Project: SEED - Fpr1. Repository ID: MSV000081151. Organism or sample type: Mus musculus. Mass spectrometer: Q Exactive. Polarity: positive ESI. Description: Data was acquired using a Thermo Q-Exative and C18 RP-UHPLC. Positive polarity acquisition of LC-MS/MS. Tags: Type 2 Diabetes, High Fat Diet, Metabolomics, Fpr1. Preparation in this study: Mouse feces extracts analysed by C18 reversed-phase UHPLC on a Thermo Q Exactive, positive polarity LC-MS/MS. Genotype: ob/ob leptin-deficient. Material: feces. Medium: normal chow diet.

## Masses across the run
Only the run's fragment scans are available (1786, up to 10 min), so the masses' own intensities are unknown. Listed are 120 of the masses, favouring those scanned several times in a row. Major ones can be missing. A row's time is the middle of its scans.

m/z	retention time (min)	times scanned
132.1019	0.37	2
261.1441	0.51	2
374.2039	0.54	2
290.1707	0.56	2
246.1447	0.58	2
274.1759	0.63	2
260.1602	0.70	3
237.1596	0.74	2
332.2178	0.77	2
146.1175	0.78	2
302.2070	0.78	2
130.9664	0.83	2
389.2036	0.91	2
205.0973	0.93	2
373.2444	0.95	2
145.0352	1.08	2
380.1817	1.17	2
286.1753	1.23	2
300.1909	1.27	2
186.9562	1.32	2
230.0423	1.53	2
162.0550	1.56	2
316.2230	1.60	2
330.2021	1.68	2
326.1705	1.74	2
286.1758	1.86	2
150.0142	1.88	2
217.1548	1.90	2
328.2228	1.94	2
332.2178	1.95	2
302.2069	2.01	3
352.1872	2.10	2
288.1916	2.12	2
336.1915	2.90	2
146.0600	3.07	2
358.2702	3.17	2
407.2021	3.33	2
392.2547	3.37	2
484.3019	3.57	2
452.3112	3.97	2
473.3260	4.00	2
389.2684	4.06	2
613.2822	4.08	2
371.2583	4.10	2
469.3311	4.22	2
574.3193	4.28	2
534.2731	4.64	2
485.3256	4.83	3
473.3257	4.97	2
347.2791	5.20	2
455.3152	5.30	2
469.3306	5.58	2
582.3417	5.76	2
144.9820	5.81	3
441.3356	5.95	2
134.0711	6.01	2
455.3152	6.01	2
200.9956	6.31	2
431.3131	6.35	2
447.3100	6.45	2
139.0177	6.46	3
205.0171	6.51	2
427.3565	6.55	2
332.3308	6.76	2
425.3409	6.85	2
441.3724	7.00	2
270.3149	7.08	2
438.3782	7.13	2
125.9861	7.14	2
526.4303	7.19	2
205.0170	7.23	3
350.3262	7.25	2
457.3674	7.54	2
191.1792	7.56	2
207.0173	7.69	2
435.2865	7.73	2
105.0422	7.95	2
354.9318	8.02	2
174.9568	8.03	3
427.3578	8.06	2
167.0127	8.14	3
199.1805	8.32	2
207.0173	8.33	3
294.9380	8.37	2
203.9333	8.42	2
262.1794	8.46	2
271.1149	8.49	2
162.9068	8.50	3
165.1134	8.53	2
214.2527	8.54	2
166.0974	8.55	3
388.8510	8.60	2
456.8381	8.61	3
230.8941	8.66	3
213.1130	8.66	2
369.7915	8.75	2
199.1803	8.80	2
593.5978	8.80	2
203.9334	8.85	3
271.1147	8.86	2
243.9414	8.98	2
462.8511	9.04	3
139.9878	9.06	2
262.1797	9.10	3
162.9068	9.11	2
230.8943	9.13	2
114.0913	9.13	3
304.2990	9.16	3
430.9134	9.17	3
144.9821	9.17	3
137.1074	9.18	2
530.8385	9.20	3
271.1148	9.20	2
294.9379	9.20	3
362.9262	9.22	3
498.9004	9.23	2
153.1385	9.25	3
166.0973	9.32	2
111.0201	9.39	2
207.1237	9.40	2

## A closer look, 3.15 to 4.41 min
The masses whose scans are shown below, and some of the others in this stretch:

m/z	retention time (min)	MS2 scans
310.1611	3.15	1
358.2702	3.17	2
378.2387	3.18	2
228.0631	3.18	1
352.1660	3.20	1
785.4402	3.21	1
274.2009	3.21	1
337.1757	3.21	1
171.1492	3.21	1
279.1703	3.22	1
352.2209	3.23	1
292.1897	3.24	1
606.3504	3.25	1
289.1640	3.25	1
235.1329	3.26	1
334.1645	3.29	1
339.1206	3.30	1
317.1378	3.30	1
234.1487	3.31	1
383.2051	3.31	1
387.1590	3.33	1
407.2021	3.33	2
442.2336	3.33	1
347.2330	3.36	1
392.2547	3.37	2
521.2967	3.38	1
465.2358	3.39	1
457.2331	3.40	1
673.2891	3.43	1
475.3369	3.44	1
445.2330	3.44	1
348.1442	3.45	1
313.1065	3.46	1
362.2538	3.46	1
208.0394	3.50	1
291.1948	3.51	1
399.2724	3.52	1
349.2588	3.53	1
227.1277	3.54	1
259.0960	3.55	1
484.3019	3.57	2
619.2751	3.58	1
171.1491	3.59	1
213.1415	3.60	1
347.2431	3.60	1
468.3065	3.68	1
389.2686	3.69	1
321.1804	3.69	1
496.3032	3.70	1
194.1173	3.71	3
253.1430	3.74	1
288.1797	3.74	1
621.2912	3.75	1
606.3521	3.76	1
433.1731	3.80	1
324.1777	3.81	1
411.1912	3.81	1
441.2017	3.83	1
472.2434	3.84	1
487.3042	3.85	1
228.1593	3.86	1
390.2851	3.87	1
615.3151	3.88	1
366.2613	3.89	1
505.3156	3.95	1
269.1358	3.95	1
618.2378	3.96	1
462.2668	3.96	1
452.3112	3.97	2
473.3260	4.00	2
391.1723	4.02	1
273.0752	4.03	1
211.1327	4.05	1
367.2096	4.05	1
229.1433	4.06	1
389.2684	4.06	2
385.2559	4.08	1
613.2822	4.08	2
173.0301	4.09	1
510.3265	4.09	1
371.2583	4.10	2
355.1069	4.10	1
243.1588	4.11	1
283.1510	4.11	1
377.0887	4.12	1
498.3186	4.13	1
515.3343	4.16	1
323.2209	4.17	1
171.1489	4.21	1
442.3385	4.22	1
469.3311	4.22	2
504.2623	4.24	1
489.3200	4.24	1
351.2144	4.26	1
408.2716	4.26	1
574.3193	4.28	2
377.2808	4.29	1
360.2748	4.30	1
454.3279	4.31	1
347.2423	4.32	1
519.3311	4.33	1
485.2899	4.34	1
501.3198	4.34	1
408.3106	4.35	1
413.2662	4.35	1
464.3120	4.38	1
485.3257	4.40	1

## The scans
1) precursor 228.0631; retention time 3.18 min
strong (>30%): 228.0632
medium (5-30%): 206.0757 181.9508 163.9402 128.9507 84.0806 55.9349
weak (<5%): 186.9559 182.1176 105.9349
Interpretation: Reads as inorganic or metal-containing ion. (p = 0.80)

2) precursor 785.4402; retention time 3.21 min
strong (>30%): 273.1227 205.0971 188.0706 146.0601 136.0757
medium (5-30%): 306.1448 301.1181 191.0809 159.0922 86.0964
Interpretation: Small ions: 159.0922 C10H11N2+, 136.0757 C8H10NO+, 86.0964 C5H12N+. Often a marker: 159.0922 (tryptophan immonium), 136.0757 (tyrosine immonium), 86.0964 (leucine or isoleucine immonium); isomers are possible.

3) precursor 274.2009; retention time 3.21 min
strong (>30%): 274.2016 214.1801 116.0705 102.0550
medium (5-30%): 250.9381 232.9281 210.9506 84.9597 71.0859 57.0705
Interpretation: C14H28NO4+; most likely C14H27NO4 as [M+H]+. No structure assigned. (p = 0.85). Likely class: Carboxylic acids and derivatives.
Peaks:
- 274.2016 C14H28NO4+ (precursor)
- 214.1801 C12H24NO2+ loss of C2H4O2
- 116.0705 C5H10NO2+ loss of C9H18O2
- 102.0550 C4H8NO2+ loss of C10H20O2
- 71.0859 C5H11+
- 57.0705 C4H9+

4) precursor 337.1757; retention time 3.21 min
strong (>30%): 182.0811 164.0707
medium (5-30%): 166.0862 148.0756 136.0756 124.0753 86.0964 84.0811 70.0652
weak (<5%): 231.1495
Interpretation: C17H25N2O5+; most likely C17H24N2O5 as [M+H]+. No structure assigned. A better scan would help confirm this. (p = 0.76).
Peaks:
- 182.0811 C9H12NO3+ loss of C8H13NO2
- 166.0862 C9H12NO2+ loss of C8H13NO3
- 164.0707 C9H10NO2+ loss of C8H15NO3
- 148.0756 C9H10NO+ loss of C8H15NO4
- 136.0756 C8H10NO+
- 124.0753 C7H10NO+
- 86.0964 C5H12N+
- 84.0811 C5H10N+
- 70.0652 C4H8N+

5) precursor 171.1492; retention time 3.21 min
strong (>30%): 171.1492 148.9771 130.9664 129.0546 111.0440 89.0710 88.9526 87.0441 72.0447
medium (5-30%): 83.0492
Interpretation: C9H19N2O+; most likely C9H18N2O as [M+H]+. No structure assigned. Some main peaks are unassigned, so the spectrum may be mixed.

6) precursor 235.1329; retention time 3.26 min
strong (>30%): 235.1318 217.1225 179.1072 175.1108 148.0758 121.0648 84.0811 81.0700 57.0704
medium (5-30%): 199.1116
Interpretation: Mass differences fit H2O to 217.1225, 2 H2O to 199.1116. Small ions: 121.0648 C8H9O+, 84.0811 C5H10N+, 81.0700 C6H9+, 57.0704 C4H9+. Often a marker: 84.0811 (lysine or pipecolate immonium); isomers are possible.

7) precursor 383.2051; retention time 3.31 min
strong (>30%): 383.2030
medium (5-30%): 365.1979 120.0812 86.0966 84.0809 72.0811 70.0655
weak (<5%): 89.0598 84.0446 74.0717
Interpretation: Small ions: 120.0812 C8H10N+, 89.0598 C4H9O2+, 86.0966 C5H12N+, 84.0809 C5H10N+, 84.0446 C4H6NO+, 74.0717 C2H8N3+, 72.0811 C4H10N+, 70.0655 C4H8N+. Often a marker: 120.0812 (phenylalanine immonium), 89.0598 (polyethylene glycol unit), 86.0966 (leucine or isoleucine immonium); isomers are possible. Formula candidates: C14H32N4O6P+, score 0.45; C19H28N4NaO3+, score 0.09.

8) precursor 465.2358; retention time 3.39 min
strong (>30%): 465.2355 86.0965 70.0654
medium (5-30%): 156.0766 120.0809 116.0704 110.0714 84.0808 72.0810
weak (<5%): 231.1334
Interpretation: Small ions: 156.0766 C6H10N3O2+, 120.0809 C8H10N+, 116.0704 C5H10NO2+, 110.0714 C5H8N3+, 86.0965 C5H12N+, 84.0808 C5H10N+, 72.0810 C4H10N+, 70.0654 C4H8N+. Often a marker: 110.0714 (histidine immonium), 86.0965 (leucine or isoleucine immonium), 70.0654 (proline immonium); isomers are possible.

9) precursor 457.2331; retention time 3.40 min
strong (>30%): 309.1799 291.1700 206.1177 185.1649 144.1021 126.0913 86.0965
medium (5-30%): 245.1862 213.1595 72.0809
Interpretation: Formula candidates: C25H33N2O6+, score 0.66. If C25H33N2O6+: fragment formulas: 309.1799 C16H25N2O4+, 291.1700 C16H23N2O3+, 245.1862 C12H25N2O3+, 213.1595 C11H21N2O2+, 206.1177 C12H16NO2+, 185.1649 C10H21N2O+, 144.1021 C7H14NO2+, 126.0913 C7H12NO+, 86.0965 C5H12N+, 72.0809 C4H10N+.

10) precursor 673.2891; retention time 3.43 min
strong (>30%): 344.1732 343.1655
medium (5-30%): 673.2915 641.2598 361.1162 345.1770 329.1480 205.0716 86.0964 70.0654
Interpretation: Small ions: 86.0964 C5H12N+, 70.0654 C4H8N+.

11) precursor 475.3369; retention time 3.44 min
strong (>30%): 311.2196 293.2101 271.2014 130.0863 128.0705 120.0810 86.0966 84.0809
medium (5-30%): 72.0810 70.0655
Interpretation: Ion formula probably C24H47N2O7+. (p = 0.59).
Peaks:
- 271.2014 C14H27N2O3+
- 130.0863 C6H12NO2+
- 128.0705 C6H10NO2+
- 120.0810 C8H10N+
- 86.0966 C5H12N+
- 84.0809 C5H10N+
- 72.0810 C4H10N+
- 70.0655 C4H8N+

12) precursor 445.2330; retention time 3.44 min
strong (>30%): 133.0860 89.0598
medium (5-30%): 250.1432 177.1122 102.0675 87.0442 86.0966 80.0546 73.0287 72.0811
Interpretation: [M+H]+ of C24H32N2O6; a weak lead is JBIR-94, COc1cc(CCC(=O)NCCCCNC(=O)CCc2ccc(O)c(OC)c2)ccc1O or something close to it. (p = 0.51).
Structure candidates for C24H32N2O6 [M+H]+, most likely first:
- JBIR-94, COc1cc(CCC(=O)NCCCCNC(=O)CCc2ccc(O)c(OC)c2)ccc1O (41%)
- COc1ccc(CCC(=O)NCCCCNC(=O)CCc2ccc(OC)c(O)c2)cc1O (in silico) (3%)
- not listed (56%)
Peaks:
- 250.1432 C14H20NO3+ loss of C10H13NO3
- 87.0442 C4H7O2+
- 86.0966 C5H12N+
- 73.0287 C3H5O2+
- 72.0811 C4H10N+

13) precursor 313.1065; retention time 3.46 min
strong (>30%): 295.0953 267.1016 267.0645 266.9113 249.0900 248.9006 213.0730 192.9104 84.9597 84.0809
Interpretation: Mass differences fit H2O to 295.0953, CH2O2 to 267.1016, C2H6O to 267.0645, CH2O2 + H2O to 249.0900. Small ions: 84.0809 C5H10N+. Often a marker: 84.0809 (lysine or pipecolate immonium); isomers are possible.

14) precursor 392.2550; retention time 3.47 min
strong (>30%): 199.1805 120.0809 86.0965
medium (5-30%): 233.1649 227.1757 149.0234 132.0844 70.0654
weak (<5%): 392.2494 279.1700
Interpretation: C21H34N3O4+; most likely C21H33N3O4 as [M+H]+. No structure assigned. (p = 0.98). Likely class: Polypeptides.
Structure candidates for C21H33N3O4 [M+H]+, most likely first:
- Leu-Leu-Phe, CC(C)CC(N)C(=O)NC(CC(C)C)C(=O)NC(Cc1ccccc1)C(=O)O (14%)
- Ile-Leu-Phe, CCC(C)C(N)C(=O)NC(CC(C)C)C(=O)NC(Cc1ccccc1)C(=O)O (5%)
- Ile-Ile-Phe, CCC(C)C(N)C(=O)NC(C(=O)NC(Cc1ccccc1)C(=O)O)C(C)CC (4%)
- Leu-Ile-Phe, CCC(C)C(NC(=O)C(N)CC(C)C)C(=O)NC(Cc1ccccc1)C(=O)O (3%)
- not listed (74%)
Peaks:
- 279.1700 C15H23N2O3+ loss of C6H11NO
- 233.1649 C14H21N2O+ loss of C7H13NO3
- 227.1757 C12H23N2O2+ loss of C9H11NO2
- 199.1805 C11H23N2O+ loss of C10H11NO3
- 149.0234 C8H5O3+
- 120.0809 C8H10N+
- 86.0965 C5H12N+
- 70.0654 C4H8N+

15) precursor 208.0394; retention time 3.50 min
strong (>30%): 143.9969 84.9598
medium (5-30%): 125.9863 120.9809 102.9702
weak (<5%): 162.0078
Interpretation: Likely calcium adduct ion: CaC7H10N3O2+. (p = 0.80)

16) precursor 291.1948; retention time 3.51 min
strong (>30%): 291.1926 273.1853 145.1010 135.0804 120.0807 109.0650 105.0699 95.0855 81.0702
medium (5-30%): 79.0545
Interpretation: Mass differences fit H2O to 273.1853. Small ions: 145.1010 C11H13+, 135.0804 C9H11O+, 109.0650 C7H9O+, 105.0699 C8H9+, 95.0855 C7H11+, 81.0702 C6H9+, 79.0545 C6H7+.

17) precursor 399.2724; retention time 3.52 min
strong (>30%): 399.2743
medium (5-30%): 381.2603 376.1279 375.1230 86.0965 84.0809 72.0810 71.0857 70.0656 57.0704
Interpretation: Small ions: 86.0965 C5H12N+, 84.0809 C5H10N+, 72.0810 C4H10N+, 71.0857 C5H11+, 70.0656 C4H8N+, 57.0704 C4H9+. Often a marker: 86.0965 (leucine or isoleucine immonium), 84.0809 (lysine or pipecolate immonium), 70.0656 (proline immonium); isomers are possible.

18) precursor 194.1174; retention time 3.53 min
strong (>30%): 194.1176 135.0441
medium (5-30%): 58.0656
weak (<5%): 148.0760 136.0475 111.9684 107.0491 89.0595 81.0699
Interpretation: Tentatively (4-carboxyphenyl)methyl-trimethylazanium, C[N+](C)(C)Cc1ccc(C(=O)O)cc1 (C11H16NO2, [M]+). (p = 0.57).
Structure candidates for C11H16NO2 [M]+, most likely first:
- (4-carboxyphenyl)methyl-trimethylazanium, C[N+](C)(C)Cc1ccc(C(=O)O)cc1 (57%)
- (3-carboxyphenyl)methyl-trimethylazanium, C[N+](C)(C)Cc1cccc(C(=O)O)c1 (6%)
- not listed (37%)
Peaks:
- 194.1176 C11H16NO2+ (precursor)
- 135.0441 C8H7O2+ loss of C3H9N
- 107.0491 C7H7O+ loss of C4H9NO
- 81.0699 C6H9+ loss of C5H7NO2
- 58.0656 C3H8N+ loss of C8H8O2

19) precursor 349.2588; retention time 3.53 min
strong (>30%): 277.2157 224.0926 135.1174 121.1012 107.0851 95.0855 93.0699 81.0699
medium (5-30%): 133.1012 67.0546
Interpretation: Small ions: 135.1174 C10H15+, 133.1012 C10H13+, 121.1012 C9H13+, 107.0851 C8H11+, 95.0855 C7H11+, 93.0699 C7H9+, 81.0699 C6H9+, 67.0546 C5H7+.

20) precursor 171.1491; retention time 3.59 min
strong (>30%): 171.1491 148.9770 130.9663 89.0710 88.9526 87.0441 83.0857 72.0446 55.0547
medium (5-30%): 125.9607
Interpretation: Composition C9H19N2O+; not identified further. Some main peaks are unassigned, so the spectrum may be mixed.

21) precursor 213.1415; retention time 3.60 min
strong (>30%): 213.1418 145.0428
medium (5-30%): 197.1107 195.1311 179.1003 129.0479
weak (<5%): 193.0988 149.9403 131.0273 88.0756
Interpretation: Mass differences fit H2O to 195.1311.

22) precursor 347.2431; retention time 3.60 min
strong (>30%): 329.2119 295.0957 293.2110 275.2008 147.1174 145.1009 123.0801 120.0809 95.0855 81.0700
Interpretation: Mass differences fit 3 H2O to 293.2110. Small ions: 147.1174 C11H15+, 145.1009 C11H13+, 120.0809 C8H10N+, 95.0855 C7H11+, 81.0700 C6H9+. Often a marker: 120.0809 (phenylalanine immonium); isomers are possible.

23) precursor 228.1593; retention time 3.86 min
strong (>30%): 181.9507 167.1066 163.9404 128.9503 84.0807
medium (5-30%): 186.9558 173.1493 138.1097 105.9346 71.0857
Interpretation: Ion formula probably C12H22NO3+.

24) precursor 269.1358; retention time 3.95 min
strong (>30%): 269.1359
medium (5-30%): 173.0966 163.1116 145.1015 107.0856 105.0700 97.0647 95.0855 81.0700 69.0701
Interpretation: Small ions: 145.1015 C11H13+, 107.0856 C8H11+, 105.0700 C8H9+, 97.0647 C6H9O+, 95.0855 C7H11+, 81.0700 C6H9+, 69.0701 C5H9+.

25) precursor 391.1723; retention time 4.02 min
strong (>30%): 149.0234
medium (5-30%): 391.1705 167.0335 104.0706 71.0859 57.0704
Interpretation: Small ions: 104.0706 C4H10NO2+, 71.0859 C5H11+, 57.0704 C4H9+. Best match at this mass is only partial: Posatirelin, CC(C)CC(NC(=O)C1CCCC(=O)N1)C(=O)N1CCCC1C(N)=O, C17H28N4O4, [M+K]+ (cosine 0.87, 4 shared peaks).

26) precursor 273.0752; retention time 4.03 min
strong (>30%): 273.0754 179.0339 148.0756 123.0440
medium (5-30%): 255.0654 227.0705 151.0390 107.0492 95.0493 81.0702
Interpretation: Mass differences fit H2O to 255.0654, CH2O2 to 227.0705. Small ions: 123.0440 C7H7O2+, 107.0492 C7H7O+, 95.0493 C6H7O+, 81.0702 C6H9+.

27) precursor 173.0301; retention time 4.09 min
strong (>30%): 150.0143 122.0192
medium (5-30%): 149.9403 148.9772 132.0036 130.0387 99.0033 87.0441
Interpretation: Reads as inorganic or metal-containing ion. A better scan would help confirm this. (p = 0.78)

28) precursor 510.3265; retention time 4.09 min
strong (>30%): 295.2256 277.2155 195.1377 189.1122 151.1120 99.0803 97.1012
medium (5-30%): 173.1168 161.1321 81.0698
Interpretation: C24H48NO10+; most likely C24H44O10 as [M+NH4]+. No structure assigned. (p = 0.88).
Peaks:
- 277.2155 C18H29O2+
- 195.1377 C12H19O2+
- 189.1122 C9H17O4+
- 173.1168 C9H17O3+
- 161.1321 C12H17+
- 151.1120 C10H15O+
- 99.0803 C6H11O+
- 97.1012 C7H13+
- 81.0698 C6H9+

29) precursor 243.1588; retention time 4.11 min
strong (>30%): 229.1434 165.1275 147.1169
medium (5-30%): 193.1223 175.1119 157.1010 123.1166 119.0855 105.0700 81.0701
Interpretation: Tentatively the lipid FA 12:2;O2 methyl ester (C13H22O4, [M+H]+). (p = 0.55).
Peaks:
- 229.1434 C12H21O4+ loss of CH2
- 193.1223 C12H17O2+
- 175.1119 C12H15O+
- 165.1275 C11H17O+ loss of C2H6O3
- 157.1010 C12H13+
- 147.1169 C11H15+
- 123.1166 C9H15+ loss of C4H8O4
- 119.0855 C9H11+
- 105.0700 C8H9+
- 81.0701 C6H9+ loss of C7H14O4

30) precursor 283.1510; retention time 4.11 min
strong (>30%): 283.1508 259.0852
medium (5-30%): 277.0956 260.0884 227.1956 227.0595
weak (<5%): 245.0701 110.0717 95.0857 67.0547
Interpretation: Composition C13H24NaO5+; not identified further. Another ion of the same compound would help confirm this. Some main peaks are unassigned, so the spectrum may be mixed.

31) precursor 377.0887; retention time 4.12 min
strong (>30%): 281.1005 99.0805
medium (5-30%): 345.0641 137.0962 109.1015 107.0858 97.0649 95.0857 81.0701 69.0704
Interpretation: C14H18N4NaO5S+; most likely C14H18N4O5S as [M+Na]+. No structure assigned. Another ion of the same compound would help confirm this. (p = 0.90).
Peaks:
- 345.0641 C13H14N4NaO4S+ loss of CH4O
- 281.1005 C13H14N4NaO2+ loss of CH4O3S
- 137.0962 C9H13O+
- 109.1015 C8H13+
- 107.0858 C8H11+
- 99.0805 C6H11O+
- 97.0649 C6H9O+
- 95.0857 C7H11+
- 81.0701 C6H9+
- 69.0704 C5H9+

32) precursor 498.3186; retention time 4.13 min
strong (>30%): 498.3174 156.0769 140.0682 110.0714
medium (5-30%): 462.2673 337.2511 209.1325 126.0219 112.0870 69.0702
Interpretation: Small ions: 156.0769 C6H10N3O2+, 112.0870 C5H10N3+, 110.0714 C5H8N3+, 69.0702 C5H9+. Often a marker: 110.0714 (histidine immonium); isomers are possible.

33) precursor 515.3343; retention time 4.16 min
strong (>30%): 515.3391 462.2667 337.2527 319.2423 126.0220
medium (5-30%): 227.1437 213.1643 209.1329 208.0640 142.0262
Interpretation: No confident match or formula.

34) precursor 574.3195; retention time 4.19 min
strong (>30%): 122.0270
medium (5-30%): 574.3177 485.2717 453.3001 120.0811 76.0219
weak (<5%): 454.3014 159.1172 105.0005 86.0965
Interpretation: Formula candidates: C32H48NO6S+, score 0.79. If C32H48NO6S+: peaks explained: 485.2717 C29H41O4S+, 453.3001 C29H41O4+, 122.0270 C3H8NO2S+, 120.0811 C8H10N+, 105.0005 C3H5O2S+, 76.0219 C2H6NS+.

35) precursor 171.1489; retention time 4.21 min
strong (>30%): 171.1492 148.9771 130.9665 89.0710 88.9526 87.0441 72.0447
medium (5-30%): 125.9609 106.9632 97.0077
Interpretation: C9H19N2O+; most likely C9H18N2O as [M+H]+. No structure assigned. Some main peaks are unassigned, so the spectrum may be mixed.

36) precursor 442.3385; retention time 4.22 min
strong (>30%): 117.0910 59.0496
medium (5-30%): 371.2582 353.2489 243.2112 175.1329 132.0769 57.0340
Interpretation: Likely PPG (7), CC(O)COC(C)COC(C)COC(C)COC(C)COC(C)COC(C)CO (C21H44O8, [M+NH4]+). (p = 0.82).
Structure candidates for C21H44O8 [M+NH4]+, most likely first:
- PPG (7), CC(O)COC(C)COC(C)COC(C)COC(C)COC(C)COC(C)CO (82%)
- CC(O)COCC(C)OCC(C)OCC(C)OCC(C)OCC(C)OCC(C)O (3%)
- not listed (15%)
Peaks:
- 243.2112 C18H27+
- 175.1329 C9H19O3+
- 117.0910 C6H13O2+
- 59.0496 C3H7O+
- 57.0340 C3H5O+

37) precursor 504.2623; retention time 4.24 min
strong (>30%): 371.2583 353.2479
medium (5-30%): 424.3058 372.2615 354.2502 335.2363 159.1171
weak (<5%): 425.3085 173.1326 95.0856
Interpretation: Ion formula probably C24H42NO8S+.

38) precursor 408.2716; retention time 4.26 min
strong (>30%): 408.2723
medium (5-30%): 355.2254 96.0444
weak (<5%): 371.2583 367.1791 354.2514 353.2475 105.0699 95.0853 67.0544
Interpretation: Small ions: 105.0699 C8H9+, 96.0444 C5H6NO+, 95.0853 C7H11+, 67.0544 C5H7+.

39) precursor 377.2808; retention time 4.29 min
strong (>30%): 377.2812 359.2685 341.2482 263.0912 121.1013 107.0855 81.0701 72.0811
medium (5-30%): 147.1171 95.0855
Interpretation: Small ions: 147.1171 C11H15+, 121.1013 C9H13+, 107.0855 C8H11+, 95.0855 C7H11+, 81.0701 C6H9+, 72.0811 C4H10N+. Formula candidates: C22H37N2O3+, score 0.41.

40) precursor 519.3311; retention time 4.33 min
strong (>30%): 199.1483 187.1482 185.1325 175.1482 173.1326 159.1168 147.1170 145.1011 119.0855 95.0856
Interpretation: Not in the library, but it fragments like ilexgeninA (CC1CCC2(C(=O)O)CCC3(C)C(=CCC4C5(C)CCC(O)C(C)(C(=O)O)C5CCC43C)C2C1(C)O) offset by +15.9949 = +O. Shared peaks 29, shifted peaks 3. Ion C30H47O7+, neutral C30H46O7. The scaffold is a hypothesis.
Peaks:
- 199.1483 C15H19+
- 187.1482 C14H19+
- 185.1325 C14H17+
- 175.1482 C13H19+
- 173.1326 C13H17+
- 159.1168 C12H15+
- 147.1170 C11H15+
- 145.1011 C11H13+
- 119.0855 C9H11+
- 95.0856 C7H11+

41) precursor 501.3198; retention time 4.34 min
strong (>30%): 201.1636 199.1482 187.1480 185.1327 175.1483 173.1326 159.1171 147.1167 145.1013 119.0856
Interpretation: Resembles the [M+H]+ spectrum of Bridgesigenin A (CC1(CO)CC2C3=CCC4C5(C)CCC(O)C(C)(C)C5CCC4(C)C3(C)C3CC2(CC1O)C(=O)O3, m/z 487.3418); the precursor differs by +O -H2. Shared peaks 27, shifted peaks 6. Likely C30H44O6, observed as [M+H]+. The scaffold is a hypothesis.
Peaks:
- 201.1636 C15H21+
- 199.1482 C15H19+
- 187.1480 C14H19+
- 185.1327 C14H17+
- 175.1483 C13H19+
- 173.1326 C13H17+
- 159.1171 C12H15+
- 147.1167 C11H15+
- 145.1013 C11H13+
- 119.0856 C9H11+

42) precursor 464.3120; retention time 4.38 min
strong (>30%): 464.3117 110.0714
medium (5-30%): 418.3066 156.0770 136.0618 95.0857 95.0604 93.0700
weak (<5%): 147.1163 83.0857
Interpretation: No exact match. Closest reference: FA 18:1 amide of histidine ([M+H]+ 420.3221), shifted by +43.9898 (+CO2). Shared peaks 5, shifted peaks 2. Ion C25H42N3O5+, neutral C25H41N3O5. The scaffold is a hypothesis.
Peaks:
- 464.3117 C25H42N3O5+ (precursor)
- 418.3066 C24H40N3O3+ loss of CH2O2
- 156.0770 C6H10N3O2+
- 110.0714 C5H8N3+
- 95.0857 C7H11+
- 95.0604 C5H7N2+
- 83.0857 C6H11+

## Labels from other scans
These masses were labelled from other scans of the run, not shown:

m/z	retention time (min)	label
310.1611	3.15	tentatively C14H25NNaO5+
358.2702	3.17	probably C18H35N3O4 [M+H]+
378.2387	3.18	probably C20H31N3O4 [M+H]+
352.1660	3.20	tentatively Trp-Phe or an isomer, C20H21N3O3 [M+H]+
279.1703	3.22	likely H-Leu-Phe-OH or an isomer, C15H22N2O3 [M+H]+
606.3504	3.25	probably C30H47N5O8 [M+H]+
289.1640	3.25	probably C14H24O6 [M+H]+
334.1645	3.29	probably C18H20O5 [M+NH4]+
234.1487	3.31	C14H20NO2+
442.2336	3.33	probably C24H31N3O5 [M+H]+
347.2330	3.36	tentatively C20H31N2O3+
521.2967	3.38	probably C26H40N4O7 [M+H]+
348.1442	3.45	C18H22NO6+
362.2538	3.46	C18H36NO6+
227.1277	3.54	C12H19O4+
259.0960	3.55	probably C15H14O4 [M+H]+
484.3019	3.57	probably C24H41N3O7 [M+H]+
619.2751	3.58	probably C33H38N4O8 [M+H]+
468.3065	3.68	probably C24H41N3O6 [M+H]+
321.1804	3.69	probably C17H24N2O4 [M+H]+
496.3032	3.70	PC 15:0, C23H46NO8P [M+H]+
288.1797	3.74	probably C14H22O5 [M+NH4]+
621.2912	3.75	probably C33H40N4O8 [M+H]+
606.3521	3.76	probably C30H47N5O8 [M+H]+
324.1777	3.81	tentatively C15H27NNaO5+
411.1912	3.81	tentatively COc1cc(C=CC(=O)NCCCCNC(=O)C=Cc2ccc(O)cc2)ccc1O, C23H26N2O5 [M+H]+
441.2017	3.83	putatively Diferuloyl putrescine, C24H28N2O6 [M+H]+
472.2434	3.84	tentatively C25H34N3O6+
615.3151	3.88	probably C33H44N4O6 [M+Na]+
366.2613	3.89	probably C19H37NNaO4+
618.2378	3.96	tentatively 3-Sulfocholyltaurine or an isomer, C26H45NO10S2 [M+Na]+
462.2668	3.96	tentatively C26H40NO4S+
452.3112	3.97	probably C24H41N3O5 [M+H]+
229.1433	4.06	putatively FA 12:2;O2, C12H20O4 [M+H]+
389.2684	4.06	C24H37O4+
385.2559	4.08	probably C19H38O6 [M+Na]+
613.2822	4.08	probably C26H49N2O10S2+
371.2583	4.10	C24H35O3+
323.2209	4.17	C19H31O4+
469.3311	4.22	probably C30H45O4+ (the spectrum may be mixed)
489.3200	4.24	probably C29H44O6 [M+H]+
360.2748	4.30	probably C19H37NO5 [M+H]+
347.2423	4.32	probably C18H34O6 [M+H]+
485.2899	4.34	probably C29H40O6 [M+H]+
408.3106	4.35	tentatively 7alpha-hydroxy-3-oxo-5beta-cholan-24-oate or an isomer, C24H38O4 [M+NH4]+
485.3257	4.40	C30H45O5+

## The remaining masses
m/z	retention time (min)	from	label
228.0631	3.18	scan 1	probably an inorganic or metal-containing ion
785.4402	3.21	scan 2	unknown
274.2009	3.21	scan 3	probably C14H27NO4 [M+H]+
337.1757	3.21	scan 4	probably C17H24N2O5 [M+H]+
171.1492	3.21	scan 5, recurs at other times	probably C9H18N2O [M+H]+ (the spectrum may be mixed) (perhaps background, or a peak's tail)
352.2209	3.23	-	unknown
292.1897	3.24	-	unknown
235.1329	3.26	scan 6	unknown
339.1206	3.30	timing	probably [M+Na]+ of the molecule that gives 334.1645 (C18H20O5)
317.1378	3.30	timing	probably [M+H]+ of the molecule that gives 334.1645 (C18H20O5)
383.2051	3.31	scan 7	unknown
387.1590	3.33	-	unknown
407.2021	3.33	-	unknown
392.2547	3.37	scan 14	probably C21H33N3O4 [M+H]+
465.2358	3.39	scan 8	unknown
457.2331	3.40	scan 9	unknown
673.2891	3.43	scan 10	unknown
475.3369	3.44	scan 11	tentatively C24H47N2O7+
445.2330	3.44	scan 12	tentatively JBIR-94 or an isomer, C24H32N2O6 [M+H]+
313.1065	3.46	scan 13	unknown
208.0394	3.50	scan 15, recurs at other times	probably a calcium adduct ion (perhaps background, or a peak's tail)
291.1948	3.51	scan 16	unknown
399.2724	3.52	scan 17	unknown
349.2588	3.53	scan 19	unknown
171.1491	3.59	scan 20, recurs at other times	probably C9H19N2O+ (the spectrum may be mixed) (perhaps background, or a peak's tail)
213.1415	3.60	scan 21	unknown
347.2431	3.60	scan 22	unknown
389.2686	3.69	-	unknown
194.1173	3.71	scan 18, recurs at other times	tentatively (4-carboxyphenyl)methyl-trimethylazanium, C11H16NO2 [M]+, usually a lab contaminant (perhaps background, or a peak's tail)
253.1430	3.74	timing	probably [M+H-H2O]+ of the molecule that gives 288.1797 (C14H22O5)
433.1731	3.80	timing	probably [M+Na]+ of the molecule that gives 411.1912 (C23H26N2O5)
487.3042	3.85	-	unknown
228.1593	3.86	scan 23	tentatively C12H22NO3+
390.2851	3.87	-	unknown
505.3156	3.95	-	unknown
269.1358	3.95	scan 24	unknown
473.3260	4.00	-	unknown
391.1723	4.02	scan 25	unknown
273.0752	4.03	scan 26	unknown
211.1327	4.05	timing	probably [M+H-H2O]+ of the molecule that gives 229.1433 (putatively FA 12:2;O2)
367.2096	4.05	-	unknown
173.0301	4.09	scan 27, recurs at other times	probably an inorganic or metal-containing ion (perhaps background, or a peak's tail)
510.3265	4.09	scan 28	probably C24H44O10 [M+NH4]+
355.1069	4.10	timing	probably [M+H]+ of the molecule that gives 377.0887 (C14H18N4O5S)
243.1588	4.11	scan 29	tentatively FA 12:2;O2 methyl ester, C13H22O4 [M+H]+
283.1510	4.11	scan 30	probably C13H24NaO5+ (the spectrum may be mixed)
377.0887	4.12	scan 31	probably C14H18N4O5S [M+Na]+
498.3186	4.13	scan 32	unknown
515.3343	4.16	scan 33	unknown
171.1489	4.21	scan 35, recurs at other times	probably C9H18N2O [M+H]+ (the spectrum may be mixed) (perhaps background, or a peak's tail)
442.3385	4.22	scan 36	likely PPG (7), C21H44O8 [M+NH4]+, usually a lab contaminant
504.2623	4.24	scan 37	tentatively C24H42NO8S+
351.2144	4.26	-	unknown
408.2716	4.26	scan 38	unknown
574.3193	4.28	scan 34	unknown
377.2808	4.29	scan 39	unknown
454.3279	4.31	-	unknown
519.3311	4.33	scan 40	C30H47O7+
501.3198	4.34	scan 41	probably C30H44O6 [M+H]+
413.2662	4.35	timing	probably [M+Na]+ of the molecule that gives 408.3106 (tentatively 7alpha-hydroxy-3-oxo-5beta-cholan-24-oate or an isomer)
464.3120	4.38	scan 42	probably C25H41N3O5 [M+H]+

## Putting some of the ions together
- At 3.29 min, 3 masses probably come from one molecule, C18H20O5: 334.1645 [M+NH4]+, 317.1378 [M+H]+ and 339.1206 [M+Na]+.
- At 3.74 min, 2 masses probably come from one molecule, C14H22O5: 288.1797 [M+NH4]+ and 253.1430 [M+H-H2O]+.
- At 3.81 min, 2 masses probably come from one molecule, tentatively COc1cc(C=CC(=O)NCCCCNC(=O)C=Cc2ccc(O)cc2)ccc1O (C23H26N2O5): 411.1912 [M+H]+ and 433.1731 [M+Na]+.
- At 4.06 min, 2 masses probably come from one molecule, putatively FA 12:2;O2 (C12H20O4): 229.1433 [M+H]+ and 211.1327 [M+H-H2O]+.
- At 4.12 min, 2 masses probably come from one molecule, C14H18N4O5S: 377.0887 [M+Na]+ and 355.1069 [M+H]+.
- At 4.35 min, 2 masses probably come from one molecule, tentatively 7alpha-hydroxy-3-oxo-5beta-cholan-24-oate or an isomer (C24H38O4): 408.3106 [M+NH4]+ and 413.2662 [M+Na]+.